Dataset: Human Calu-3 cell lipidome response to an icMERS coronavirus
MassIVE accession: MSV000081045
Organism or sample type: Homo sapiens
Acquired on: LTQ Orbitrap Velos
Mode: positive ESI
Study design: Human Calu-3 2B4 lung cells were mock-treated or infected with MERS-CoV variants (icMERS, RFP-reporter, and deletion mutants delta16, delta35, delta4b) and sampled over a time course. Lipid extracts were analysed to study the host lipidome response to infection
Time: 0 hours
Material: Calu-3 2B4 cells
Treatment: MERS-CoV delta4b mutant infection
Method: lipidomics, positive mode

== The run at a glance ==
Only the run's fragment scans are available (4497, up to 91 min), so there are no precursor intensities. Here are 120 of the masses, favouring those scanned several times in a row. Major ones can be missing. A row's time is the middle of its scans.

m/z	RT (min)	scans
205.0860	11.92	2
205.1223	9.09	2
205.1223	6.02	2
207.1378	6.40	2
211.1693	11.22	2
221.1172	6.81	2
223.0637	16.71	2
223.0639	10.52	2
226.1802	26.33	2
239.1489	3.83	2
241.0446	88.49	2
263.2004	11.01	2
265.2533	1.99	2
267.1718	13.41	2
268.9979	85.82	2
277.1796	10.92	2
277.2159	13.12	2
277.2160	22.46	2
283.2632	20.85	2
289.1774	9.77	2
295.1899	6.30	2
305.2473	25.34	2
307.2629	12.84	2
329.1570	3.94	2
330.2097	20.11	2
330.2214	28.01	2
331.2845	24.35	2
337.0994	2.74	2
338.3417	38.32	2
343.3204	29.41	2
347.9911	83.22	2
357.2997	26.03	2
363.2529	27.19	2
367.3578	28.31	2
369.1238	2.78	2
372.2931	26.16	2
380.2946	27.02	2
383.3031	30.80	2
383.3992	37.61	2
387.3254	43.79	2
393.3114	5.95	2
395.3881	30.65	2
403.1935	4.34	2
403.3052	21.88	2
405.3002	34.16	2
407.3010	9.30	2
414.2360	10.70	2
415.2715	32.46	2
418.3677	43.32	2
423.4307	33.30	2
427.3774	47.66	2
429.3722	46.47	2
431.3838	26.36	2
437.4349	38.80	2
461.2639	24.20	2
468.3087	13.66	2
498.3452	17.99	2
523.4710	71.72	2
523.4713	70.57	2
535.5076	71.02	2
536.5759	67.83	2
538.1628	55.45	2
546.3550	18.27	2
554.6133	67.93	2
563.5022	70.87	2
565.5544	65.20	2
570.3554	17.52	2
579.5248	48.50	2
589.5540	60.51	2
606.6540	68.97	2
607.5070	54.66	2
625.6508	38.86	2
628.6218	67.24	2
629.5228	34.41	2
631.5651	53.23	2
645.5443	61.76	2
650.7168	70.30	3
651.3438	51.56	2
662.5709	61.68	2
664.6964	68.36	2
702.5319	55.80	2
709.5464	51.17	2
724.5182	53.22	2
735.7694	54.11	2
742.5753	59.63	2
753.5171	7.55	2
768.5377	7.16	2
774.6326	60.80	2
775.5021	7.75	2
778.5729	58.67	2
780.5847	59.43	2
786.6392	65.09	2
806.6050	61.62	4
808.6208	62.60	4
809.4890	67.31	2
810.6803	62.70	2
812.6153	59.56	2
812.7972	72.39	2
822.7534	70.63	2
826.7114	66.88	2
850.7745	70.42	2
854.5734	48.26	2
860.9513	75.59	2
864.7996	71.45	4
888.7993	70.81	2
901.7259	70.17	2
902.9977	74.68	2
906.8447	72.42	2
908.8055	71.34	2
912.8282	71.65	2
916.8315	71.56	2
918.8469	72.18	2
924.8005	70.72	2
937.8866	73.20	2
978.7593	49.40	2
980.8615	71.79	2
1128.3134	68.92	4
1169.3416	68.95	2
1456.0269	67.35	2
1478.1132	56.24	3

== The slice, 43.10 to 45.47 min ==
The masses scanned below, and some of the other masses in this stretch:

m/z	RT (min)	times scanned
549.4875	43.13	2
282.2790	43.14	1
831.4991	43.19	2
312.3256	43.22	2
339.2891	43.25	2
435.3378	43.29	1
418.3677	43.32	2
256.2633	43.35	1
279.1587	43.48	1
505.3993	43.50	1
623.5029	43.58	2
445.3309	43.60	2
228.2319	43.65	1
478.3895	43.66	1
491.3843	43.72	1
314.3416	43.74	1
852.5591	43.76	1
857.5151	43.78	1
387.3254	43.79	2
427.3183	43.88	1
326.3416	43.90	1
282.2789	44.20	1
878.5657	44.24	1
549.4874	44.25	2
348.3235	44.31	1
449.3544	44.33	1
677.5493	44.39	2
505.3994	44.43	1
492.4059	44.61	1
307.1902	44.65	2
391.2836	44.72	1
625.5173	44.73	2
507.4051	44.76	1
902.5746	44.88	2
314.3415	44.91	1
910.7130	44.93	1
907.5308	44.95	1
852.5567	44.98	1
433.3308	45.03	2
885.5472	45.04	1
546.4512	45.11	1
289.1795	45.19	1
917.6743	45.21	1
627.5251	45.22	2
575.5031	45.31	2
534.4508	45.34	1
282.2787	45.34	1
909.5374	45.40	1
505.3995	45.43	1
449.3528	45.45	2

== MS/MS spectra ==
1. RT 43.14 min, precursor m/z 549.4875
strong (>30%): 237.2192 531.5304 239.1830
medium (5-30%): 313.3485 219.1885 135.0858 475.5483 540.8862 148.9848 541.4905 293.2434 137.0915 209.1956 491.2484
Ion formula C35H65O4+; adduct and structure open. This scan alone may not settle the call.

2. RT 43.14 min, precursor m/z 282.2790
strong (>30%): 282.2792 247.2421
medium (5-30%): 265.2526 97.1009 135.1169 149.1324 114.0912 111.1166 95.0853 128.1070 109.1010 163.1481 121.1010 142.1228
A weak lead: FA 18:1 amide, C18H35NO, [M+H]+.
Peak formulas, by exact mass: 95.0853 C7H11+; 97.1009 C7H13+; 109.1010 C8H13+; 111.1166 C8H15+; 114.0912 C6H12NO+; 121.1010 C9H13+; 128.1070 C7H14NO+; 135.1169 C10H15+; 142.1228 C8H16NO+; 149.1324 C11H17+; 247.2421 C18H31+ (H2O + NH3 lost); 265.2526 C18H33O+ (NH3 lost); 282.2792 C18H36NO+ (precursor)

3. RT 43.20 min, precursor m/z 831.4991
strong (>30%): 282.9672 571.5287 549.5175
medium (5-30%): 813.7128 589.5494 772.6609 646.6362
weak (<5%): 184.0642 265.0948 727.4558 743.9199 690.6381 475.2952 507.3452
Ion formula C41H77NaO13P+; adduct and structure open. This scan alone may not settle the call.

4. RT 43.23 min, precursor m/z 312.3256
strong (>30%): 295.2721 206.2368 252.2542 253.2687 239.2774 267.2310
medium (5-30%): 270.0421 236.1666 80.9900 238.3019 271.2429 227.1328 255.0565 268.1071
Tentative composition C20H42NO+. This scan alone may not settle the call.

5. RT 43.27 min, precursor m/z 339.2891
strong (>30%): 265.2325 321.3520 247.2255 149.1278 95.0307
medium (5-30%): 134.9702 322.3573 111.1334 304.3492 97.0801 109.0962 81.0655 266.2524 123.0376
Tentative composition C21H39O3+. Much of the strong signal is not assigned to this ion.

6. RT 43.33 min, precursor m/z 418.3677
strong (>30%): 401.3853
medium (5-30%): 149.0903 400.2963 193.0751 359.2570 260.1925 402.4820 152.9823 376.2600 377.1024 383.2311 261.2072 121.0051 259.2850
Tentative composition C27H48NO2+.

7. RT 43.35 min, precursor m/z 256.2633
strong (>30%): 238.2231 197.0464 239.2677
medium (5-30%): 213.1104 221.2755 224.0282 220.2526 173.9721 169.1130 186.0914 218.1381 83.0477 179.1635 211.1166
Tentative composition C16H34NO+. This scan alone may not settle the call. Much of the strong signal is not assigned to this ion.

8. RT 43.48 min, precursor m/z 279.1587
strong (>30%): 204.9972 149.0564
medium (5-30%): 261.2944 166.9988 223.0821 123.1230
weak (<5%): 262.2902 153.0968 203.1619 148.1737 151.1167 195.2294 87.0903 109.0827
Tentative composition C16H23O4+. This scan alone may not settle the call. Much of the strong signal is not assigned to this ion.

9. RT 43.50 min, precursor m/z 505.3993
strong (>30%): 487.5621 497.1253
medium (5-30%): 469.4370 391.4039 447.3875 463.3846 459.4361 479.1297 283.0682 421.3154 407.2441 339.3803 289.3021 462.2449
Tentative composition C30H53N2O4+. This scan alone may not settle the call. Much of the strong signal is not assigned to this ion.

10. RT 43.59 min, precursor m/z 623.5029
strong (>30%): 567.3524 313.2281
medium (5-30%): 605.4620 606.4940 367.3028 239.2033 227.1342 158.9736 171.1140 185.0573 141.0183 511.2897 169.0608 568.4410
Ion formula C41H67O4+; adduct and structure open. This scan alone may not settle the call. Much of the strong signal is not assigned to this ion.

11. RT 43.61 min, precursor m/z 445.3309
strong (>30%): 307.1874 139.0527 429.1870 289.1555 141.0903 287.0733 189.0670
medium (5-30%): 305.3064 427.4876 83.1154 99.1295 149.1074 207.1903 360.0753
Tentative composition C28H45O4+. This scan alone may not settle the call. Much of the strong signal is not assigned to this ion.

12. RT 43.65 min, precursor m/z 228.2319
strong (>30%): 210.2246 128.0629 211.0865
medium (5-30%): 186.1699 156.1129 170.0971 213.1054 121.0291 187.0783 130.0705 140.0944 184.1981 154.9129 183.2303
Ion formula C14H30NO+; adduct and structure open. This scan alone may not settle the call. Much of the strong signal is not assigned to this ion.

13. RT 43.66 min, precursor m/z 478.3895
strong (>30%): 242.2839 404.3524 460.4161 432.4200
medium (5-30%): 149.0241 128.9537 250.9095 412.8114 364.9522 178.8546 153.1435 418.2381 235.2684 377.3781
Tentative composition C29H52NO4+. This scan alone may not settle the call.
Peak formulas, by exact mass: 149.0241 C8H5O3+; 242.2839 C16H36N+; 377.3781 C26H49O+; 404.3524 C26H46NO2+ (C3H6O2 lost)

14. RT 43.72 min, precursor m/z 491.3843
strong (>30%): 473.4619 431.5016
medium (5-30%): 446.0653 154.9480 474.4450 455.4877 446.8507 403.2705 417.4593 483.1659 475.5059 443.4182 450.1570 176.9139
Tentative composition C29H51N2O4+. This scan alone may not settle the call. Much of the strong signal is not assigned to this ion.

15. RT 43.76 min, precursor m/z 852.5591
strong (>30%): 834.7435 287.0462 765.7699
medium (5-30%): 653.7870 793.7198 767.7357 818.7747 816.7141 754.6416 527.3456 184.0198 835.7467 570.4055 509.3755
Tentative composition C43H83NO13P+. Another ion of the same compound would help confirm this. Much of the strong signal is not assigned to this ion.

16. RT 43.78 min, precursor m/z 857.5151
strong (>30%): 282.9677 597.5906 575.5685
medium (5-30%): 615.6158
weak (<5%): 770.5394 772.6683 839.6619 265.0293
Tentative composition C43H79NaO13P+. This scan alone may not settle the call.

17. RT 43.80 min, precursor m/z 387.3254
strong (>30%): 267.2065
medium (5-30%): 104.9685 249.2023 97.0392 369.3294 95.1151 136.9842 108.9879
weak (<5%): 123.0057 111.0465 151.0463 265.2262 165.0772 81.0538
Ion formula C26H43O2+; adduct and structure open. This scan alone may not settle the call. Much of the strong signal is not assigned to this ion.

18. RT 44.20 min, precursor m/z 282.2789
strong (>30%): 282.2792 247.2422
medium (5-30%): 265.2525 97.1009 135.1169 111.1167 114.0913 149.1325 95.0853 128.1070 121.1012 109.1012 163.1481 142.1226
A weak lead: FA 18:1 amide, C18H35NO, [M+H]+.
Peak formulas, by exact mass: 95.0853 C7H11+; 97.1009 C7H13+; 109.1012 C8H13+; 111.1167 C8H15+; 114.0913 C6H12NO+; 121.1012 C9H13+; 128.1070 C7H14NO+; 135.1169 C10H15+; 142.1226 C8H16NO+; 149.1325 C11H17+; 247.2422 C18H31+ (H2O + NH3 lost); 265.2525 C18H33O+ (NH3 lost); 282.2792 C18H36NO+ (precursor)

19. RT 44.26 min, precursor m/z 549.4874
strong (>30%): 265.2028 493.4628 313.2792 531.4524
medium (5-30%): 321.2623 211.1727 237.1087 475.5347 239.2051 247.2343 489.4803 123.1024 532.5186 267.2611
Ion formula C35H65O4+; adduct and structure open. This scan alone may not settle the call. Much of the strong signal is not assigned to this ion.

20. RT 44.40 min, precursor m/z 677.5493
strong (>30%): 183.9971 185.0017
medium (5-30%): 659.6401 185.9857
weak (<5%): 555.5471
Likely inorganic or metal-containing ion. This scan alone may not settle the call.

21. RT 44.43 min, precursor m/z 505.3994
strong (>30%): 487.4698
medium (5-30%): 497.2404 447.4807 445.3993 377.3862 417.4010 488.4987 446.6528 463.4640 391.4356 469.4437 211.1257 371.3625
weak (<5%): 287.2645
Tentative composition C30H53N2O4+. This scan alone may not settle the call. Much of the strong signal is not assigned to this ion.

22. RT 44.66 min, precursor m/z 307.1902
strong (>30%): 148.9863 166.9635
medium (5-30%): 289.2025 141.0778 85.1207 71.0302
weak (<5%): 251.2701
Ion formula C18H27O4+; adduct and structure open. This scan alone may not settle the call. Much of the strong signal is not assigned to this ion.

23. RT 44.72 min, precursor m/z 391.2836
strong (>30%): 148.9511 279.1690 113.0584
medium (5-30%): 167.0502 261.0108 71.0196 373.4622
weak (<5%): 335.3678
Tentative composition C24H39O4+. This scan alone may not settle the call. Much of the strong signal is not assigned to this ion.

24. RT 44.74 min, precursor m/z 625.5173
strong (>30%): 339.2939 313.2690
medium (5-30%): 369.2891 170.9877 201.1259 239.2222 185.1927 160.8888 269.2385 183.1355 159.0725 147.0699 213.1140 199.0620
Tentative composition C41H69O4+. This scan alone may not settle the call. Much of the strong signal is not assigned to this ion.

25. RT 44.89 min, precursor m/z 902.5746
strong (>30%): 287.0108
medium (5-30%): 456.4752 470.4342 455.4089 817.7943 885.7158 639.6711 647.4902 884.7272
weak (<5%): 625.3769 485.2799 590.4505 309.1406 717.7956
Tentative composition C47H85NO13P+.
Peak formulas, by exact mass: 287.0108 C14H8O5P+; 455.4089 C28H55O4+; 470.4342 C32H56NO+; 485.2799 C29H42O4P+; 647.4902 C39H67O7+

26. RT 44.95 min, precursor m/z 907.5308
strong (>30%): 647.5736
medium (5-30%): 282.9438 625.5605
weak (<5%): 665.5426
C47H81NaO13P+; most likely C47H81O13P as [M+Na]+. No structure assigned. Class: Glycerophospholipids. This scan alone may not settle the call.

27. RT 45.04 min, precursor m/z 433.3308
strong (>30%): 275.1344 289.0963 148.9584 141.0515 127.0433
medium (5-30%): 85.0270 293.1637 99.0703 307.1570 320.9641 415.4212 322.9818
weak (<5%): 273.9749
Tentative composition C27H45O4+. This scan alone may not settle the call. Much of the strong signal is not assigned to this ion.

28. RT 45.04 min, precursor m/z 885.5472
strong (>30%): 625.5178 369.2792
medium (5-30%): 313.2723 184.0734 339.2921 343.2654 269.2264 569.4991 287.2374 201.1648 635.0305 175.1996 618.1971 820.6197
C47H82O13P+; most likely C47H81O13P as [M+H]+. No structure assigned. This scan alone may not settle the call.
Peak formulas, by exact mass: 269.2264 C20H29+; 287.2374 C20H31O+; 313.2723 C19H37O3+; 369.2792 C25H37O2+

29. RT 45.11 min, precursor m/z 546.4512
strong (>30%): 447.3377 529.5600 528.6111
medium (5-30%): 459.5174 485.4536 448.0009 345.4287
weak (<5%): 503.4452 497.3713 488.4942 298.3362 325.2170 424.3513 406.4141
Tentative composition C34H60NO4+. This scan alone may not settle the call.

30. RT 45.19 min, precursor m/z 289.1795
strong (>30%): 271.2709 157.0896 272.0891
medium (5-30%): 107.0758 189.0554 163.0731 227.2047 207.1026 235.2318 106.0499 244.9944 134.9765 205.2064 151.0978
Tentative composition C18H25O3+. Much of the strong signal is not assigned to this ion.

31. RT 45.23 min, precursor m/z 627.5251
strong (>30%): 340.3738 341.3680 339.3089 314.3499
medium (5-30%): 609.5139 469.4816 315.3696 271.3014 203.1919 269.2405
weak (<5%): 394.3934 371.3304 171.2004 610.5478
Tentative composition C41H69O4+. What was isolated is the M+2 isotope of that ion.

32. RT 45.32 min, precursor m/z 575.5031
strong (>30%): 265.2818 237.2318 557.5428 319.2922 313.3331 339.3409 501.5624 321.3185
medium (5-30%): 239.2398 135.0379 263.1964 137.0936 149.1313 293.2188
Ion formula C37H67O4+; adduct and structure open. This scan alone may not settle the call. Much of the strong signal is not assigned to this ion.

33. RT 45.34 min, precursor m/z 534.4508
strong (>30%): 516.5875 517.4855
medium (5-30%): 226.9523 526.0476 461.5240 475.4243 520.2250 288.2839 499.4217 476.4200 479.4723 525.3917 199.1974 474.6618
Tentative composition C33H60NO4+. This scan alone may not settle the call. Much of the strong signal is not assigned to this ion.

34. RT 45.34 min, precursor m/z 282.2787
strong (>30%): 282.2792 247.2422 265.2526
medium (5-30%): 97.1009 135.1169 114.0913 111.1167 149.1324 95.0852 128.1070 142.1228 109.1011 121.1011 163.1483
A weak lead: FA 18:1 amide, C18H35NO, [M+H]+.
Peak formulas, by exact mass: 95.0852 C7H11+; 97.1009 C7H13+; 109.1011 C8H13+; 111.1167 C8H15+; 114.0913 C6H12NO+; 121.1011 C9H13+; 128.1070 C7H14NO+; 135.1169 C10H15+; 142.1228 C8H16NO+; 149.1324 C11H17+; 247.2422 C18H31+ (H2O + NH3 lost); 265.2526 C18H33O+ (NH3 lost); 282.2792 C18H36NO+ (precursor)

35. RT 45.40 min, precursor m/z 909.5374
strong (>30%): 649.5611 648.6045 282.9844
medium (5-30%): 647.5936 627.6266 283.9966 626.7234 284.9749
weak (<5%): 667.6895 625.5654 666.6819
Likely the lipid PI 38:5 (C47H81O13P, [M+Na]+). What was isolated is the M+2 isotope of that ion.

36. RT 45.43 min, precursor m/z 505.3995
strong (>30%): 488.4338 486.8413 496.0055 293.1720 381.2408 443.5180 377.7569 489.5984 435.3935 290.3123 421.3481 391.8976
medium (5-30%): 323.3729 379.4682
Tentative composition C30H53N2O4+. This scan alone may not settle the call. Much of the strong signal is not assigned to this ion.

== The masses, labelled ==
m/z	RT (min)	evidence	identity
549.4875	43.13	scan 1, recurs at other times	probably C35H65O4+ (perhaps background, or a peak's tail)
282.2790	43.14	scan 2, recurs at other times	tentatively FA 18:1 amide, C18H35NO [M+H]+, usually a lab contaminant (perhaps background, or a peak's tail)
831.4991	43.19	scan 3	probably C41H77NaO13P+
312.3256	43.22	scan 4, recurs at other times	tentatively C20H42NO+ (perhaps background, or a peak's tail)
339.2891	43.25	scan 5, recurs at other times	tentatively C21H39O3+ (the spectrum may be mixed) (perhaps background, or a peak's tail)
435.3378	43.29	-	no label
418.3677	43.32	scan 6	tentatively C27H48NO2+
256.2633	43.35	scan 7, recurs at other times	tentatively C16H34NO+ (the spectrum may be mixed) (perhaps background, or a peak's tail)
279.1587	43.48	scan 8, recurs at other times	tentatively C16H23O4+ (the spectrum may be mixed) (perhaps background, or a peak's tail)
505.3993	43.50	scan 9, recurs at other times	tentatively C30H53N2O4+ (the spectrum may be mixed) (perhaps background, or a peak's tail)
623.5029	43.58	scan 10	probably C41H67O4+ (the spectrum may be mixed)
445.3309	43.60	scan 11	tentatively C28H45O4+ (the spectrum may be mixed)
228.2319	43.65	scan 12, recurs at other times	probably C14H30NO+ (the spectrum may be mixed) (perhaps background, or a peak's tail)
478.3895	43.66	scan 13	tentatively C29H52NO4+
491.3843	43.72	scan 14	tentatively C29H51N2O4+ (the spectrum may be mixed)
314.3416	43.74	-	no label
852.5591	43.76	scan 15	tentatively C43H83NO13P+ (the spectrum may be mixed)
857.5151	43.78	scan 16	tentatively C43H79NaO13P+
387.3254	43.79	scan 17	probably C26H43O2+ (the spectrum may be mixed)
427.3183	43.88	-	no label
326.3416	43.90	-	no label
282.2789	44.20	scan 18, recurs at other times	tentatively FA 18:1 amide, C18H35NO [M+H]+, usually a lab contaminant (perhaps background, or a peak's tail)
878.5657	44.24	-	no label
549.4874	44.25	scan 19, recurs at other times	probably C35H65O4+ (the spectrum may be mixed) (perhaps background, or a peak's tail)
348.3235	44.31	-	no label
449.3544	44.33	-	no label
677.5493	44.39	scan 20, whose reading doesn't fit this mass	no label
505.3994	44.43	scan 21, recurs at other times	tentatively C30H53N2O4+ (the spectrum may be mixed) (perhaps background, or a peak's tail)
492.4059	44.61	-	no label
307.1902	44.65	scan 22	probably C18H27O4+ (the spectrum may be mixed)
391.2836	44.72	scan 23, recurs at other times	tentatively C24H39O4+ (the spectrum may be mixed) (perhaps background, or a peak's tail)
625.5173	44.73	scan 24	tentatively C41H69O4+ (the spectrum may be mixed)
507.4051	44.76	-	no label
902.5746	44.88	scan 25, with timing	probably [M+NH4]+ of the molecule that gives 907.5308 (C47H81O13P)
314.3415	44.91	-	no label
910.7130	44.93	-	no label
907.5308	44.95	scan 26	probably C47H81O13P [M+Na]+
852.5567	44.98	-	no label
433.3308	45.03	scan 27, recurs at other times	tentatively C27H45O4+ (the spectrum may be mixed) (perhaps background, or a peak's tail)
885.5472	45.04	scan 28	probably C47H81O13P [M+H]+
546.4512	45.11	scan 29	tentatively C34H60NO4+
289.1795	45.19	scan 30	tentatively C18H25O3+ (the spectrum may be mixed)
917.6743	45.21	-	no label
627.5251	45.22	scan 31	perhaps an isotope peak of C41H69O4+
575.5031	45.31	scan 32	probably C37H67O4+ (the spectrum may be mixed)
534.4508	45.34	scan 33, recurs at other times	tentatively C33H60NO4+ (the spectrum may be mixed) (perhaps background, or a peak's tail)
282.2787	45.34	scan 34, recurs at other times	tentatively FA 18:1 amide, C18H35NO [M+H]+, usually a lab contaminant (perhaps background, or a peak's tail)
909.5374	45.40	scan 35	perhaps an isotope peak of C47H81NaO13P+
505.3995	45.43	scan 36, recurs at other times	tentatively C30H53N2O4+ (the spectrum may be mixed) (perhaps background, or a peak's tail)
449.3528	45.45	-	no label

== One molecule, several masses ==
- At 44.95 min, 2 masses probably come from one molecule, C47H81O13P: 907.5308 [M+Na]+ and 902.5746 [M+NH4]+.